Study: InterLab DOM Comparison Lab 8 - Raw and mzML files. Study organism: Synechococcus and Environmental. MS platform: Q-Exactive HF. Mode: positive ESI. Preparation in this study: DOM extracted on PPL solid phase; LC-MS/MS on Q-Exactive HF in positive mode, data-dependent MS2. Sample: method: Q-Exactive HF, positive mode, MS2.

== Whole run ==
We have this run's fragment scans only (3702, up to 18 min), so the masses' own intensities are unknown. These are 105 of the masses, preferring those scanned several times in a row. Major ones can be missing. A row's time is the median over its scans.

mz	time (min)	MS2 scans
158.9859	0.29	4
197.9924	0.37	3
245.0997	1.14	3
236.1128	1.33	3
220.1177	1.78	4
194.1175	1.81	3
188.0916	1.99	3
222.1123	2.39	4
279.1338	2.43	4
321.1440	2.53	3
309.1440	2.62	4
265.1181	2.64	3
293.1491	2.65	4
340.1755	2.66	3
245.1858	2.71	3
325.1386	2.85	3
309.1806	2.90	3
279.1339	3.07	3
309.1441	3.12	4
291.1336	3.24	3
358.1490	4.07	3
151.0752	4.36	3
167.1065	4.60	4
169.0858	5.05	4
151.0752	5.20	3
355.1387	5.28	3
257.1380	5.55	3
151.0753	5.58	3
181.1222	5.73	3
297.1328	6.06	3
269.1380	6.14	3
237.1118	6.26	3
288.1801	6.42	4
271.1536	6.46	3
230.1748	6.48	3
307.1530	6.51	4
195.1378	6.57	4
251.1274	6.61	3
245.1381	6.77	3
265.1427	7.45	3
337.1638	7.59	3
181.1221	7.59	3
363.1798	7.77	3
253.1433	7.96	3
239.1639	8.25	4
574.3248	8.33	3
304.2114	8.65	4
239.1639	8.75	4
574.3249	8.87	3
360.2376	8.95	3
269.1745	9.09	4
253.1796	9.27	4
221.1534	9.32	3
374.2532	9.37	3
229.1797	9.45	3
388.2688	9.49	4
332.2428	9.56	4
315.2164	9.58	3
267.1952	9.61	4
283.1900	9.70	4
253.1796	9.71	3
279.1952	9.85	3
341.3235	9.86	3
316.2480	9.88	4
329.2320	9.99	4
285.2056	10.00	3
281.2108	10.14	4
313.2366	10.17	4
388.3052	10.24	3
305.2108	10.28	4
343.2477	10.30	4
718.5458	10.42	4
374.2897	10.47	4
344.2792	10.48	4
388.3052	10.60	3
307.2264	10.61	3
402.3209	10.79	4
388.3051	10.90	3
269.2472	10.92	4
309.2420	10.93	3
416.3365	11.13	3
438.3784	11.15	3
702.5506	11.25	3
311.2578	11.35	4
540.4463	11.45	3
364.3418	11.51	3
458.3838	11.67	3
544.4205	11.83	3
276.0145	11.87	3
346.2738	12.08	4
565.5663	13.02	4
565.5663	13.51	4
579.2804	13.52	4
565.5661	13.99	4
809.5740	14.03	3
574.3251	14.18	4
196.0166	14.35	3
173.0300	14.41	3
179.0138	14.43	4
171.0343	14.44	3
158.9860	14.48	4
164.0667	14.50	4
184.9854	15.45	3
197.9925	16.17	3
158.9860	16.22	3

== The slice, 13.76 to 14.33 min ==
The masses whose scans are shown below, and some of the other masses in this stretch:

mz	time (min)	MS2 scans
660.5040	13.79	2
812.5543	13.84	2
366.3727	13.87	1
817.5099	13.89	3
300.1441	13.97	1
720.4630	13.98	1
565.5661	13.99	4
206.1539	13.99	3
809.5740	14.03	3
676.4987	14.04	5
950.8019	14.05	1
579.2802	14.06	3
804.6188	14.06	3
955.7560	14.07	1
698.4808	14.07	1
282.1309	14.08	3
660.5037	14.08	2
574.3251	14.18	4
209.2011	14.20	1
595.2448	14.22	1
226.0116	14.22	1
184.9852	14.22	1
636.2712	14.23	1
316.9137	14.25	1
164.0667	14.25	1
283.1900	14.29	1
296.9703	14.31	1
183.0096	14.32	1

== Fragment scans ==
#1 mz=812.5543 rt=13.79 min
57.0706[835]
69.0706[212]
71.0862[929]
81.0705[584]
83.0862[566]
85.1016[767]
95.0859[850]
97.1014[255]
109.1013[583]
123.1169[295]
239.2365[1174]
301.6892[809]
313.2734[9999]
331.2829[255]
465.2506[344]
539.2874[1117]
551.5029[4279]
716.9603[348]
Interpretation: Fragments are those of a sulfoquinovosyldiacylglycerol. Mass fits SQDG 16:0_16:0, C41H78O12S, as [M+NH4]+. Branching and the place of the chain on the backbone are not determined.
Assigned peaks: 551.5029 C35H67O4+; 313.2734 C19H37O3+; 239.2365 C16H31O+; 109.1013 C8H13+; 95.0859 C7H11+; 85.1016 C6H13+; 83.0862 C6H11+; 81.0705 C6H9+; 71.0862 C5H11+; 57.0706 C4H9+

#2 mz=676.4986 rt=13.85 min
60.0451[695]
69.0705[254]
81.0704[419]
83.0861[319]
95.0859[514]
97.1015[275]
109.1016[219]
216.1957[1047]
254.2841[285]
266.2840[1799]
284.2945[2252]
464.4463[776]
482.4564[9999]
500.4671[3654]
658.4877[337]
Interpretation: C36H70NO10+; most likely C36H69NO10 as [M+H]+. No structure assigned. (p = 0.96).
Assigned peaks: 500.4671 C30H62NO4+ loss of C6H8O6; 482.4564 C30H60NO3+ loss of C6H10O7; 464.4463 C30H58NO2+; 284.2945 C18H38NO+; 266.2840 C18H36N+; 216.1957 C12H26NO2+; 95.0859 C7H11+; 81.0704 C6H9+; 60.0451 C2H6NO+
Structure candidates for C36H69NO10 [M+H]+, most likely first: CCCCCCCCCCCCCCCC(O)C(COC1OC(C(=O)O)C(O)C(O)C1O)NC(=O)C(O)CCCCCCCCCC (in silico), p=0.19; something else, p=0.81

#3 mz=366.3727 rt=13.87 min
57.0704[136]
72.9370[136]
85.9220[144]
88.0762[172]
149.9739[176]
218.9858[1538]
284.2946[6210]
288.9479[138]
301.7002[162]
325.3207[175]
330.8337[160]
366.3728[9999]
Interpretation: Ion formula probably C24H48NO+. (p = 0.81).
Assigned peaks: 366.3728 precursor; 284.2946 C18H38NO+ loss of C6H10
Structure candidates for C24H47NO [M+H]+, most likely first: N-cyclohexyloctadecanamide, CCCCCCCCCCCCCCCCCC(=O)NC1CCCCC1, p=0.12; something else, p=0.88

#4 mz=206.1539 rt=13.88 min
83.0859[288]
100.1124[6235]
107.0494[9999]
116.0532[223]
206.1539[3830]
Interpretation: C13H20NO+; most likely C13H19NO as [M+H]+. No structure assigned. (p = 0.98). Class: Phenols.
Assigned peaks: 206.1539 precursor; 107.0494 C7H7O+ loss of C6H13N; 100.1124 C6H14N+ loss of C7H6O
Structure candidates for C13H19NO [M+H]+, most likely first: 2-[(cyclohexylamino)methyl]phenol, Oc1ccccc1CNC1CCCCC1, p=0.46; something else, p=0.54

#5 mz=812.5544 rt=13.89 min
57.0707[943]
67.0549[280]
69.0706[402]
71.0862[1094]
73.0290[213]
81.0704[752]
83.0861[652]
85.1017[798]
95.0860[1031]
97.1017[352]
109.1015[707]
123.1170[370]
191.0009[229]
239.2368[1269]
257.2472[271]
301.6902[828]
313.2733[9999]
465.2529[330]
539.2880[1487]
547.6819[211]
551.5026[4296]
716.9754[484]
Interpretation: SQDG 16:0_16:0, C41H78O12S, [M+NH4]+; sulfoquinovosyldiacylglycerol by its class-specific fragments. The spectrum gives chain length, not branching or attachment site.
Assigned peaks: 539.2880 C25H47O10S+; 313.2733 C19H37O3+; 239.2368 C16H31O+; 109.1015 C8H13+; 95.0860 C7H11+; 85.1017 C6H13+; 83.0861 C6H11+; 81.0704 C6H9+; 71.0862 C5H11+; 69.0706 C5H9+; 57.0707 C4H9+

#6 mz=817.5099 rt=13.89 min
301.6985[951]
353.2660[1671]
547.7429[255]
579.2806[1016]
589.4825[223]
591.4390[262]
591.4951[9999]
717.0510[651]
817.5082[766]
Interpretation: A weak lead: SQDG 32:0, C41H78O12S, [M+Na]+. (p = 0.67).
Assigned peaks: 817.5082 precursor; 579.2806 C25H48NaO11S+; 353.2660 C19H38NaO4+

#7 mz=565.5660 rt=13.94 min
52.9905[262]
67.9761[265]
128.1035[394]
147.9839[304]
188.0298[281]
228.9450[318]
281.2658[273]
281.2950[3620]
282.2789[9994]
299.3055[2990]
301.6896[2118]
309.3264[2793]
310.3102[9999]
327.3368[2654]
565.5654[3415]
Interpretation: [M+H]+ of C36H72N2O2; probably N-[2-(hexadecanoylamino)ethyl]octadecanamide, CCCCCCCCCCCCCCCCCC(=O)NCCNC(=O)CCCCCCCCCCCCCCC or a near isomer. (p = 0.73). Class: Fatty Acyls.
Assigned peaks: 565.5654 precursor; 327.3368 C20H43N2O+; 310.3102 C20H40NO+; 309.3264 C20H41N2+; 299.3055 C18H39N2O+; 282.2789 C18H36NO+; 281.2950 C18H37N2+

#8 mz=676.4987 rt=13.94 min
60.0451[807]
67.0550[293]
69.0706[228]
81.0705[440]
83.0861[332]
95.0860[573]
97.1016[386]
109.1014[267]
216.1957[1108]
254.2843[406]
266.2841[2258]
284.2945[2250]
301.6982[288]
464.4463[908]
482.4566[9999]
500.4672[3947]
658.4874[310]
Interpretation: C36H70NO10+; most likely C36H69NO10 as [M+H]+. No structure assigned. (p = 0.96).
Assigned peaks: 500.4672 C30H62NO4+ loss of C6H8O6; 482.4566 C30H60NO3+ loss of C6H10O7; 464.4463 C30H58NO2+; 284.2945 C18H38NO+; 266.2841 C18H36N+; 254.2843 C17H36N+; 216.1957 C12H26NO2+; 95.0860 C7H11+; 81.0705 C6H9+; 60.0451 C2H6NO+
Structure candidates for C36H69NO10 [M+H]+, most likely first: CCCCCCCCCCCCCCCC(O)C(COC1OC(C(=O)O)C(O)C(O)C1O)NC(=O)C(O)CCCCCCCCCC (in silico), p=0.19; something else, p=0.81

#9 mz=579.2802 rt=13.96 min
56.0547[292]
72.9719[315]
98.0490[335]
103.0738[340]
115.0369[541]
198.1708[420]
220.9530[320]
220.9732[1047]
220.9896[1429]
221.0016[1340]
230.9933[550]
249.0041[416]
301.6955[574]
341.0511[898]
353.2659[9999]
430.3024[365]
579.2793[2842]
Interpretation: A weak lead: SQMG 16:0, C25H48O11S, [M+Na]+. (p = 0.54).
Assigned peaks: 579.2793 precursor; 353.2659 C19H38NaO4+; 341.0511 C9H18NaO10S+; 220.9732 C4H6NaO7S+; 115.0369 C3H8NaO3+

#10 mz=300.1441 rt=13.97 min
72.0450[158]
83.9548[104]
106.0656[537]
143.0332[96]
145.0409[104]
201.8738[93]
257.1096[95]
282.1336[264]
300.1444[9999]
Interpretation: Ion formula probably C14H22NO6+. (p = 0.51).
Assigned peaks: 300.1444 precursor; 282.1336 C14H20NO5+ loss of H2O; 143.0332 C6H7O4+ loss of C8H15NO2; 106.0656 C7H8N+ loss of C7H14O6; 72.0450 C3H6NO+

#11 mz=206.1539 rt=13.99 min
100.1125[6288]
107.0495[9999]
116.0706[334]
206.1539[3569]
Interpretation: C13H20NO+; most likely C13H19NO as [M+H]+. No structure assigned. (p = 0.98). Class: Phenols.
Assigned peaks: 206.1539 precursor; 107.0495 C7H7O+ loss of C6H13N; 100.1125 C6H14N+ loss of C7H6O
Structure candidates for C13H19NO [M+H]+, most likely first: 2-[(cyclohexylamino)methyl]phenol, Oc1ccccc1CNC1CCCCC1, p=0.46; something else, p=0.54

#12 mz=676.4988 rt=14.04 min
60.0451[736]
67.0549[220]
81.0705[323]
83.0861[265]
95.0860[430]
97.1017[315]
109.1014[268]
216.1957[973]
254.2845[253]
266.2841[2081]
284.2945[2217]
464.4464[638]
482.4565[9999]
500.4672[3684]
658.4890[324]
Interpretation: C36H70NO10+; most likely C36H69NO10 as [M+H]+. No structure assigned. (p = 0.96).
Assigned peaks: 500.4672 C30H62NO4+ loss of C6H8O6; 482.4565 C30H60NO3+ loss of C6H10O7; 464.4464 C30H58NO2+; 284.2945 C18H38NO+; 266.2841 C18H36N+; 216.1957 C12H26NO2+; 95.0860 C7H11+; 60.0451 C2H6NO+
Structure candidates for C36H69NO10 [M+H]+, most likely first: CCCCCCCCCCCCCCCC(O)C(COC1OC(C(=O)O)C(O)C(O)C1O)NC(=O)C(O)CCCCCCCCCC (in silico), p=0.19; something else, p=0.81

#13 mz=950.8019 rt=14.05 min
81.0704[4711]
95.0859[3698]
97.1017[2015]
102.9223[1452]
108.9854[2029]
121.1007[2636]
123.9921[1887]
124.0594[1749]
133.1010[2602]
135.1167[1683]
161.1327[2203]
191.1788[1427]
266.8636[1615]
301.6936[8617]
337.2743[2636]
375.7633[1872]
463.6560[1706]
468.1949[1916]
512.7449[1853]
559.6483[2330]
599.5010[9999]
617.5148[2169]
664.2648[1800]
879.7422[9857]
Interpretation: Ion formula probably C57H108NO9+. This ion alone may not settle the call.

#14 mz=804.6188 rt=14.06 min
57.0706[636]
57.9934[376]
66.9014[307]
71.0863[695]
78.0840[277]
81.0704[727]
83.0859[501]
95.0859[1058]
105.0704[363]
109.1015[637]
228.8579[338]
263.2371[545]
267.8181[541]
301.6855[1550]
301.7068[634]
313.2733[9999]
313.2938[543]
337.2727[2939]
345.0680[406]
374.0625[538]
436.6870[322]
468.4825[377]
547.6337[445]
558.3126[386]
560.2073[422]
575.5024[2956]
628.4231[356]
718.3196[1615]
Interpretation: Small ions: 109.1015 C8H13+, 95.0859 C7H11+, 83.0859 C6H11+, 81.0704 C6H9+. No formula scored well. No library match.

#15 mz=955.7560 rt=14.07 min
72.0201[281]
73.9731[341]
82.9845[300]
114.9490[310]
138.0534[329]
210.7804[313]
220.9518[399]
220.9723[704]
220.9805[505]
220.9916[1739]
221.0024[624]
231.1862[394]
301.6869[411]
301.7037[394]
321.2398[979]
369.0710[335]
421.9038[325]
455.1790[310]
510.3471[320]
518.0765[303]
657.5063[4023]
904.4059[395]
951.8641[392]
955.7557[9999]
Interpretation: Ion formula probably C57H104NaO9+.
Assigned peaks: 955.7557 precursor; 657.5063 C39H70NaO6+; 321.2398 C18H34NaO3+

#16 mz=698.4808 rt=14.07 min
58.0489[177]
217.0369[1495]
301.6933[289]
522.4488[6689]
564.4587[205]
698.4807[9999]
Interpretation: C36H69NNaO10+; most likely C36H69NO10 as [M+Na]+. No structure assigned. This ion alone may not settle the call. (p = 0.90).
Assigned peaks: 698.4807 precursor; 522.4488 C30H61NNaO4+ loss of C6H8O6; 217.0369 C11H7NO4+•

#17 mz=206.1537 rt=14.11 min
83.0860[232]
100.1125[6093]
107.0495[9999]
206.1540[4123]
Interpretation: C13H20NO+; most likely C13H19NO as [M+H]+. No structure assigned. (p = 0.98). Class: Phenols.
Assigned peaks: 206.1540 precursor; 107.0495 C7H7O+ loss of C6H13N; 100.1125 C6H14N+ loss of C7H6O
Structure candidates for C13H19NO [M+H]+, most likely first: 2-[(cyclohexylamino)methyl]phenol, Oc1ccccc1CNC1CCCCC1, p=0.46; something else, p=0.54

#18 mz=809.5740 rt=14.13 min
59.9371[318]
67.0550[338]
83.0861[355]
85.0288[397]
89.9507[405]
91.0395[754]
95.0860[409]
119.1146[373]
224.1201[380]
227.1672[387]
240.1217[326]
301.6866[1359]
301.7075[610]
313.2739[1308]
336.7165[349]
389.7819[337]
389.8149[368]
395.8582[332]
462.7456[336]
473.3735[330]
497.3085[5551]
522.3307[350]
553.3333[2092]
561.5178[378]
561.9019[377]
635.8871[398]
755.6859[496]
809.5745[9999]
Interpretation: Small ions: 95.0860 C7H11+, 91.0395 C3H7O3+, 85.0288 C4H5O2+, 83.0861 C6H11+. No formula scored well. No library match.

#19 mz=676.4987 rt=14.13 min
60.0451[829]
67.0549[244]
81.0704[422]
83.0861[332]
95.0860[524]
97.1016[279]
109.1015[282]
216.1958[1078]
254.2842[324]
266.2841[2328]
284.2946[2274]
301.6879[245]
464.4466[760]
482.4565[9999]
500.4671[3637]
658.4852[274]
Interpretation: C36H70NO10+; most likely C36H69NO10 as [M+H]+. No structure assigned. (p = 0.96).
Assigned peaks: 500.4671 C30H62NO4+ loss of C6H8O6; 482.4565 C30H60NO3+ loss of C6H10O7; 464.4466 C30H58NO2+; 284.2946 C18H38NO+; 266.2841 C18H36N+; 216.1958 C12H26NO2+; 95.0860 C7H11+; 81.0704 C6H9+; 60.0451 C2H6NO+
Structure candidates for C36H69NO10 [M+H]+, most likely first: CCCCCCCCCCCCCCCC(O)C(COC1OC(C(=O)O)C(O)C(O)C1O)NC(=O)C(O)CCCCCCCCCC (in silico), p=0.19; something else, p=0.81

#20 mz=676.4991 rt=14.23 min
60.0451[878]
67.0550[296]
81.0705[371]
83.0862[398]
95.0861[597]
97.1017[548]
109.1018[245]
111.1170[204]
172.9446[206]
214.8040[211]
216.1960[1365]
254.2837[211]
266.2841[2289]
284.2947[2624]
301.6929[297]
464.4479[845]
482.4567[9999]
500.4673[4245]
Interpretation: C36H70NO10+; most likely C36H69NO10 as [M+H]+. No structure assigned. (p = 0.96).
Assigned peaks: 500.4673 C30H62NO4+ loss of C6H8O6; 482.4567 C30H60NO3+ loss of C6H10O7; 464.4479 C30H58NO2+; 284.2947 C18H38NO+; 266.2841 C18H36N+; 216.1960 C12H26NO2+; 97.1017 C7H13+; 95.0861 C7H11+; 60.0451 C2H6NO+
Structure candidates for C36H69NO10 [M+H]+, most likely first: CCCCCCCCCCCCCCCC(O)C(COC1OC(C(=O)O)C(O)C(O)C1O)NC(=O)C(O)CCCCCCCCCC (in silico), p=0.19; something else, p=0.81

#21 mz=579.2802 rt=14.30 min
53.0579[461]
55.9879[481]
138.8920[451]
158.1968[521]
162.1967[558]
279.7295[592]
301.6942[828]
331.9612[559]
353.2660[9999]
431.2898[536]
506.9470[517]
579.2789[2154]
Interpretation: A weak lead: SQMG 16:0, C25H48O11S, [M+Na]+. This scan alone may not settle the call. (p = 0.69).
Assigned peaks: 579.2789 precursor; 353.2660 C19H38NaO4+

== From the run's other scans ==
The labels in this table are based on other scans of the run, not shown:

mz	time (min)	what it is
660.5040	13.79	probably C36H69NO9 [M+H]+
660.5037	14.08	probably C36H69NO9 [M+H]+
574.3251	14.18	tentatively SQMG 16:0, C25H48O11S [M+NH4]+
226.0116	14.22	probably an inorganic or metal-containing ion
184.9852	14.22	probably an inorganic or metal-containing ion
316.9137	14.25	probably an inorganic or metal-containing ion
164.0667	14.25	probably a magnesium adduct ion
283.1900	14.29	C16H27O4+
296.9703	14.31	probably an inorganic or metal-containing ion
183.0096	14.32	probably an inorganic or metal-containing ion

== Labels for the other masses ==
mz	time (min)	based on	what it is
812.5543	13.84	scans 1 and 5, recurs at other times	SQDG 16:0_16:0, C41H78O12S [M+NH4]+ (perhaps background, or a peak's tail)
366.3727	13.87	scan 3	tentatively C24H48NO+
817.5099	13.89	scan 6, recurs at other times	tentatively SQDG 32:0, C41H78O12S [M+Na]+ (perhaps background, or a peak's tail)
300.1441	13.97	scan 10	tentatively C14H22NO6+
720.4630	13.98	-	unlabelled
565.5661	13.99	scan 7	likely N-[2-(hexadecanoylamino)ethyl]octadecanamide or an isomer, C36H72N2O2 [M+H]+, usually a lab contaminant
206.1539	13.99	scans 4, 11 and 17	probably C13H19NO [M+H]+
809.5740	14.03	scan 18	unlabelled
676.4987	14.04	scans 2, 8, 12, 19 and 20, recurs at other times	probably C36H69NO10 [M+H]+ (perhaps background, or a peak's tail)
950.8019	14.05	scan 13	tentatively C57H108NO9+
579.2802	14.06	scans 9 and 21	tentatively SQMG 16:0, C25H48O11S [M+Na]+
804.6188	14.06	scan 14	unlabelled
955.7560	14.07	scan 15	tentatively C57H104NaO9+
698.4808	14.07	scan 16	probably C36H69NO10 [M+Na]+
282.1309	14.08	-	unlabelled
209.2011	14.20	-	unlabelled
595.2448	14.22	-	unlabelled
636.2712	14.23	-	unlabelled